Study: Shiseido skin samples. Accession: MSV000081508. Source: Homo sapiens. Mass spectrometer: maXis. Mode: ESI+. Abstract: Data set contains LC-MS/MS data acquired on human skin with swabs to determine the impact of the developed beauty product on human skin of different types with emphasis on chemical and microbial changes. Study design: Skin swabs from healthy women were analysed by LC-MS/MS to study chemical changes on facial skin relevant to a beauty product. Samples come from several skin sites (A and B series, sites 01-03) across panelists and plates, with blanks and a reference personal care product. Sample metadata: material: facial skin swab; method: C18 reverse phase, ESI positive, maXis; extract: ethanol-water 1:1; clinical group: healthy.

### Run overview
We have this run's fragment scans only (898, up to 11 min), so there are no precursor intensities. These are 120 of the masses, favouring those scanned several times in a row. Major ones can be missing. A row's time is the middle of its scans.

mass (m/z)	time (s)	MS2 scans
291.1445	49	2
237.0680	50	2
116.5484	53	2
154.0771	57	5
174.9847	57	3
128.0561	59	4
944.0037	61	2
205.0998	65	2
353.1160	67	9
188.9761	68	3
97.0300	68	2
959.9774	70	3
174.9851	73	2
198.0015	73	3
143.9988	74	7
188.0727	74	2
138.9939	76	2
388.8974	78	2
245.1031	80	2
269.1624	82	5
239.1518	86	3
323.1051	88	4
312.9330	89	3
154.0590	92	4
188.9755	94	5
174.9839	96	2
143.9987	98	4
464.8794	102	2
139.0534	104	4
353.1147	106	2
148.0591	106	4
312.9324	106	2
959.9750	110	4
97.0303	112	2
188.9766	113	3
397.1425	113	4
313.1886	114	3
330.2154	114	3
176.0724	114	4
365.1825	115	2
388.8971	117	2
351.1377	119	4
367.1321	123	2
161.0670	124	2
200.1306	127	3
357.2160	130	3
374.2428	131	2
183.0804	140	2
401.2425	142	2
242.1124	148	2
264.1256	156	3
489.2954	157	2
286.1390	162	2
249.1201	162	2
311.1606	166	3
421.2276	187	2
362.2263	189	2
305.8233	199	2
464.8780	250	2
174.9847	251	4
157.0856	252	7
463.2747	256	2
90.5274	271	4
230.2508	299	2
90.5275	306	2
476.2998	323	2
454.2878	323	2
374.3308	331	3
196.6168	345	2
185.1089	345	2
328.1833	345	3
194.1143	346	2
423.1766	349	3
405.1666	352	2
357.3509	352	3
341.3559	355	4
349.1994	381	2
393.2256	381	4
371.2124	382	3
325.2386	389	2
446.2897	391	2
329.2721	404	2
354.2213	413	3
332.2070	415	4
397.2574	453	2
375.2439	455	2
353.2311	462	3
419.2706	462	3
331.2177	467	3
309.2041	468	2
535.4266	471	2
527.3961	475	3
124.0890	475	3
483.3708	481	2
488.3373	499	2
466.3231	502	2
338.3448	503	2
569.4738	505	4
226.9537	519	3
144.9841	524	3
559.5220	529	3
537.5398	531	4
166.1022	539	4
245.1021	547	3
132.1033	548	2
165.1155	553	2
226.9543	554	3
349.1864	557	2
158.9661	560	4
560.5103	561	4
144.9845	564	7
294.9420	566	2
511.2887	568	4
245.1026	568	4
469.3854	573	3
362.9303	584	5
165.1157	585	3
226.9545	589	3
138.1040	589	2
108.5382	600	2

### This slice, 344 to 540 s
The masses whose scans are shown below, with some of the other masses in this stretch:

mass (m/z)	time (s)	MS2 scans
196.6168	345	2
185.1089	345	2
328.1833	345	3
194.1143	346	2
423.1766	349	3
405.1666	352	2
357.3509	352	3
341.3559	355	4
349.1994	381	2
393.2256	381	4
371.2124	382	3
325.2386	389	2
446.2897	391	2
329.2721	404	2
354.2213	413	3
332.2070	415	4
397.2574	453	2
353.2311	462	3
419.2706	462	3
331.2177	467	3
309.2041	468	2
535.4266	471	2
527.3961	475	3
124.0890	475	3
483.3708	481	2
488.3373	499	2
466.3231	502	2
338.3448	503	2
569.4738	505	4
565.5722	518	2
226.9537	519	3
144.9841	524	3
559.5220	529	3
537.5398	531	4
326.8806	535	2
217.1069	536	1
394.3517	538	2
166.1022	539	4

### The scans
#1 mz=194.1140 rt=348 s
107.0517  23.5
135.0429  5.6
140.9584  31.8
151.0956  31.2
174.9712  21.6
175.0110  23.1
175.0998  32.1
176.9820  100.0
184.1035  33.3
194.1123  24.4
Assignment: Likely inorganic or metal-containing ion. A better scan would help confirm this.

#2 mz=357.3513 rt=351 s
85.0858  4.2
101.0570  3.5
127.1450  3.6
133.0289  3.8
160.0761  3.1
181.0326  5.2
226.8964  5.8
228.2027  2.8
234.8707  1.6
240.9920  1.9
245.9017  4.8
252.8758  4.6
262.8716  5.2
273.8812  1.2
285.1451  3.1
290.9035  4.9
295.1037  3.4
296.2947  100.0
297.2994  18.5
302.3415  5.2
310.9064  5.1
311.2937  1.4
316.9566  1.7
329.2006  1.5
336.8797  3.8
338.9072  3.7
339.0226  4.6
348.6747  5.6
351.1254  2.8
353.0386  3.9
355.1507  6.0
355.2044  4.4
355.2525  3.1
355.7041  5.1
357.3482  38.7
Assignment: Tentatively 3-(hexadecanoylamino)-N,N-dimethylpropan-1-amine oxide, CCCCCCCCCCCCCCCC(=O)NCCC[N+](C)(C)[O-] or a related isomer (C21H44N2O2, [M+H]+). A better scan would help confirm this.
Peak formulas, by exact mass: 296.2947 C19H38NO+ loss of C2H7NO; 357.3482 C21H45N2O2+ precursor

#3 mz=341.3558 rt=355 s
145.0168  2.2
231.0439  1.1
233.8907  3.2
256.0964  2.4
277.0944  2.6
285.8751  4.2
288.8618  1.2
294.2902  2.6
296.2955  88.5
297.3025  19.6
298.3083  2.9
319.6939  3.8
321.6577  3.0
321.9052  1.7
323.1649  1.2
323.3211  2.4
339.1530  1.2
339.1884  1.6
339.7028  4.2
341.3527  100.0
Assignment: Ion formula probably C21H45N2O+. A better scan would help confirm this.
Peak formulas, by exact mass: 296.2955 C19H38NO+ loss of C2H7N; 341.3527 C21H45N2O+ precursor
Candidates for C21H44N2O [M+H]+, with the chance of each: N-[3-(dimethylamino)propyl]hexadecanamide, CCCCCCCCCCCCCCCC(=O)NCCCN(C)C (29%); N-[2-(dimethylamino)ethyl]heptadecanamide, CCCCCCCCCCCCCCCCC(=O)NCCN(C)C (10%); N-[2-(dimethylamino)ethyl]-N-methylhexadecanamide, CCCCCCCCCCCCCCCC(=O)N(C)CCN(C)C (4%); something else (57%)

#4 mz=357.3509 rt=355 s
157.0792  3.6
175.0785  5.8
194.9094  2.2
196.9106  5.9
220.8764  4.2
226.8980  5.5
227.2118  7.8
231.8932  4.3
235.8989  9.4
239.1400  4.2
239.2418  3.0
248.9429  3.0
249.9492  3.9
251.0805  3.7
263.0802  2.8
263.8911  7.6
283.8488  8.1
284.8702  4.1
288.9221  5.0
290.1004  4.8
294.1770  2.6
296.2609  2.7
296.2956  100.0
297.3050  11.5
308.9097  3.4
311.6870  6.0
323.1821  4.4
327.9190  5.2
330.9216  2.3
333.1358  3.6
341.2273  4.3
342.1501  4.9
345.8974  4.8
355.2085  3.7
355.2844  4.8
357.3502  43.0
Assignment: Tentatively 3-(hexadecanoylamino)-N,N-dimethylpropan-1-amine oxide, CCCCCCCCCCCCCCCC(=O)NCCC[N+](C)(C)[O-] or a related isomer (C21H44N2O2, [M+H]+). A better scan would help confirm this.
Peak formulas, by exact mass: 227.2118 C13H27N2O+; 296.2956 C19H38NO+ loss of C2H7NO; 357.3502 C21H45N2O2+ precursor

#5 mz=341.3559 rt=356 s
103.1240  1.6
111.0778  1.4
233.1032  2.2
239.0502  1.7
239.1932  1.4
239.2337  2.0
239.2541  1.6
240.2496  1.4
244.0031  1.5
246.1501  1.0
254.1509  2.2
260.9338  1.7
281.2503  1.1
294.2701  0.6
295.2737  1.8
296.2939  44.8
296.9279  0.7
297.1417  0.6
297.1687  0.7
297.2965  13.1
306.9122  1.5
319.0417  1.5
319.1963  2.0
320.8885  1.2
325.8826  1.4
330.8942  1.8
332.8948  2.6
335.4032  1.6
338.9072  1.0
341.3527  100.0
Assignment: Ion C21H45N2O+, likely [M+H]+ of C21H44N2O; structure open. A better scan would help confirm this.
Peak formulas, by exact mass: 296.2939 C19H38NO+ loss of C2H7N; 341.3527 C21H45N2O+ precursor
Candidates for C21H44N2O [M+H]+, with the chance of each: N-[3-(dimethylamino)propyl]hexadecanamide, CCCCCCCCCCCCCCCC(=O)NCCCN(C)C (36%); N-[2-(dimethylamino)ethyl]heptadecanamide, CCCCCCCCCCCCCCCCC(=O)NCCN(C)C (4%); something else (60%)

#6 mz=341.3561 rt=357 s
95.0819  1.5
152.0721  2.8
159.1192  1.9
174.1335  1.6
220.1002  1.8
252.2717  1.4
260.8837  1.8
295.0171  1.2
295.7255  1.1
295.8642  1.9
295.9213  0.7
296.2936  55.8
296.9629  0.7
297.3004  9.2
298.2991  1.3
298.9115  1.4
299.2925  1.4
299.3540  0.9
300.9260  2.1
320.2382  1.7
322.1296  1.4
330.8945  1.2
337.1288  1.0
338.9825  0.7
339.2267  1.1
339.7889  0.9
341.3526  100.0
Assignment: Ion C21H45N2O+, likely [M+H]+ of C21H44N2O; structure open. Class: Fatty Acyls. A better scan would help confirm this.
Peak formulas, by exact mass: 296.2936 C19H38NO+ loss of C2H7N; 341.3526 C21H45N2O+ precursor
Candidates for C21H44N2O [M+H]+, with the chance of each: N-[3-(dimethylamino)propyl]hexadecanamide, CCCCCCCCCCCCCCCC(=O)NCCCN(C)C (36%); N-[2-(dimethylamino)ethyl]heptadecanamide, CCCCCCCCCCCCCCCCC(=O)NCCN(C)C (4%); something else (60%)

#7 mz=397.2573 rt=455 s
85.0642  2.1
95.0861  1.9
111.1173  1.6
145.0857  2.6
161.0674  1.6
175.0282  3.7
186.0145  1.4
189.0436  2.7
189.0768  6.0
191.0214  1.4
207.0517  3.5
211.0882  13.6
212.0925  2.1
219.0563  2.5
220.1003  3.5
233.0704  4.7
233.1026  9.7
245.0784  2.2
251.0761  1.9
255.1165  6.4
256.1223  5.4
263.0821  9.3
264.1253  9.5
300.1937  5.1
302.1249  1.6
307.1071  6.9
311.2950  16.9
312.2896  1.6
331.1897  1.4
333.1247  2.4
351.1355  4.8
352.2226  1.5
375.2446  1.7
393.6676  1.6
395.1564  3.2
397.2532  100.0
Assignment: By mass alone: 111.1173 C8H15+, 95.0861 C7H11+. Formula: undetermined. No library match.

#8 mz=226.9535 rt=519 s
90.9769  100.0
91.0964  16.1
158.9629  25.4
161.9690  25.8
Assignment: Likely salt cluster ion. A better scan would help confirm this.

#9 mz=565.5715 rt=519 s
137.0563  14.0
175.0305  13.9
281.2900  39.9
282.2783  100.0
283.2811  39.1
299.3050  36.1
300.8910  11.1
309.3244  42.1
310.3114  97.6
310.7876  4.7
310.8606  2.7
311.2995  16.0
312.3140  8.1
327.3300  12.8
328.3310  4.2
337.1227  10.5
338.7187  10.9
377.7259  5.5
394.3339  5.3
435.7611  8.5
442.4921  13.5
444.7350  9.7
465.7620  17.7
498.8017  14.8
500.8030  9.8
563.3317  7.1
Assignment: Likely N-[2-(hexadecanoylamino)ethyl]octadecanamide, CCCCCCCCCCCCCCCCCC(=O)NCCNC(=O)CCCCCCCCCCCCCCC or a close isomer (C36H72N2O2, [M+H]+). A better scan would help confirm this.
Peak formulas, by exact mass: 282.2783 C18H36NO+; 299.3050 C18H39N2O+; 309.3244 C20H41N2+; 310.3114 C20H40NO+; 327.3300 C21H43O2+

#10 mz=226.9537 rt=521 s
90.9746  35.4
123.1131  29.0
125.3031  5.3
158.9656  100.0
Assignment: Likely salt cluster ion. A better scan would help confirm this.

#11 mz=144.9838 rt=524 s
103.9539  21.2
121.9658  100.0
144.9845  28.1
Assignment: Ion formula probably C5H2N2NaS+. A better scan would help confirm this. Some main peaks are unassigned, so the spectrum may be mixed.

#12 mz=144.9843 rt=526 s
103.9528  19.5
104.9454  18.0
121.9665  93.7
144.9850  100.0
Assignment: Ion formula probably C5H2N2NaS+. A better scan would help confirm this. Some main peaks are unassigned, so the spectrum may be mixed.

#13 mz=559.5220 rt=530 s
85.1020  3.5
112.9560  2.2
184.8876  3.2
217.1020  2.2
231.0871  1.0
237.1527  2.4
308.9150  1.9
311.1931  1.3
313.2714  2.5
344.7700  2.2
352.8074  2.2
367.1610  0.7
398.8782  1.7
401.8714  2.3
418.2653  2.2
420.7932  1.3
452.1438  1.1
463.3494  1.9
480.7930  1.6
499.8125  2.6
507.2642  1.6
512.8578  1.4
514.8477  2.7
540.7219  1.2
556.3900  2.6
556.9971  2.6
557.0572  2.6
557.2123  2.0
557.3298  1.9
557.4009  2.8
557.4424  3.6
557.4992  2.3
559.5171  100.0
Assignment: Ion formula probably C34H68N2NaO2+. Another ion of the same compound would help confirm this.

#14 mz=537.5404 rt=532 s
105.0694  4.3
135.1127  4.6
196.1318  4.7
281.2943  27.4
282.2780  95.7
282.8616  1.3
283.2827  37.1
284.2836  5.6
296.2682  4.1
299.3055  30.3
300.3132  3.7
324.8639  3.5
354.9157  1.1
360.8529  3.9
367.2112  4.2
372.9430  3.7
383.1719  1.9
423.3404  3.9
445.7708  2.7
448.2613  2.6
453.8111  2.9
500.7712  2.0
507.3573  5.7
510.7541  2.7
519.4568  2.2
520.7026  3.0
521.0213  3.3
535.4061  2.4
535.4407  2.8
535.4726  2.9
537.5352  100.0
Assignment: Tentatively N-[2-(hexadecanoylamino)ethyl]hexadecanamide, CCCCCCCCCCCCCCCC(=O)NCCNC(=O)CCCCCCCCCCCCCCC or a related isomer (C34H68N2O2, [M+H]+).
Peak formulas, by exact mass: 105.0694 C8H9+; 135.1127 C5H15N2O2+; 196.1318 C11H18NO2+; 281.2943 C18H37N2+; 282.2780 C18H36NO+; 299.3055 C18H39N2O+; 537.5352 C34H69N2O2+ precursor

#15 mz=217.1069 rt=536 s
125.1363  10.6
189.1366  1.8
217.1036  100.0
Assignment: Likely inorganic or metal-containing ion. A better scan would help confirm this.

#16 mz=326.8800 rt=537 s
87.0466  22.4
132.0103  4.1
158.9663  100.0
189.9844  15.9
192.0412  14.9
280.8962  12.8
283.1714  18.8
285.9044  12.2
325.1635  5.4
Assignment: Probably not a sample metabolite as such: salt cluster ion, C2H4O4Cl2F3Na3K+. A better scan would help confirm this.

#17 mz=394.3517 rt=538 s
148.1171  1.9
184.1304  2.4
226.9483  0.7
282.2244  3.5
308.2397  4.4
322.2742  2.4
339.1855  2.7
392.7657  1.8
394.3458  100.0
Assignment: Ion formula probably C28H44N+. A better scan would help confirm this.

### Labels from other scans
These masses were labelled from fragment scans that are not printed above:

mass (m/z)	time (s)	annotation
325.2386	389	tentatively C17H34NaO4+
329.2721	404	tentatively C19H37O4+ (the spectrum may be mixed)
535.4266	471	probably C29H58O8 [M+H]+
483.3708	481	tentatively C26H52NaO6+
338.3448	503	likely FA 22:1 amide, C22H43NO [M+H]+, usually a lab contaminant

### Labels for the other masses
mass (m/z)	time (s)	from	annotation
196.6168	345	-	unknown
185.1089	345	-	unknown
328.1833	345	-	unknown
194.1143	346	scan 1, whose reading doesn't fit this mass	unknown
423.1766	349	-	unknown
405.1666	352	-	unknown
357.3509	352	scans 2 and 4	tentatively 3-(hexadecanoylamino)-N,N-dimethylpropan-1-amine oxide or an isomer, C21H44N2O2 [M+H]+, usually a lab contaminant
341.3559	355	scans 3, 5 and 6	probably C21H44N2O [M+H]+
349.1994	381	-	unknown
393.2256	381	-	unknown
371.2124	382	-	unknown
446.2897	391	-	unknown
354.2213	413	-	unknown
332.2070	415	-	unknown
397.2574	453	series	likely a PEG-type polymer or detergent, in a series with steps of C2H4O
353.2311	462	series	likely a PEG-type polymer or detergent, in a series with steps of C2H4O
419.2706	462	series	likely a PEG-type polymer or detergent, in a series with steps of C2H4O
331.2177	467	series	likely a PEG-type polymer or detergent, in a series with steps of C2H4O
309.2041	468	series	likely a PEG-type polymer or detergent, in a series with steps of C2H4O
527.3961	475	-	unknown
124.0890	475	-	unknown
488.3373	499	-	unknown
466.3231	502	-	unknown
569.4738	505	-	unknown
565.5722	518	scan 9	likely N-[2-(hexadecanoylamino)ethyl]octadecanamide or an isomer, C36H72N2O2 [M+H]+, usually a lab contaminant
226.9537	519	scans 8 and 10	probably a salt cluster ion
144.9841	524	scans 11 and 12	tentatively C5H2N2NaS+ (the spectrum may be mixed)
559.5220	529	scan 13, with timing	probably [M+Na]+ of the molecule that gives 537.5398 (tentatively N-[2-(hexadecanoylamino)ethyl]hexadecanamide or an isomer), usually a lab contaminant
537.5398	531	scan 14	tentatively N-[2-(hexadecanoylamino)ethyl]hexadecanamide or an isomer, C34H68N2O2 [M+H]+, usually a lab contaminant
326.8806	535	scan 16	probably a salt cluster ion
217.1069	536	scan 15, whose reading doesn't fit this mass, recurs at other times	unknown (perhaps background, or a peak's tail)
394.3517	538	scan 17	tentatively C28H44N+
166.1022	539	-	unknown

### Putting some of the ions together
- At 531 s, 2 masses probably come from one molecule, tentatively N-[2-(hexadecanoylamino)ethyl]hexadecanamide or an isomer (C34H68N2O2), usually a lab contaminant: 537.5398 [M+H]+ and 559.5220 [M+Na]+.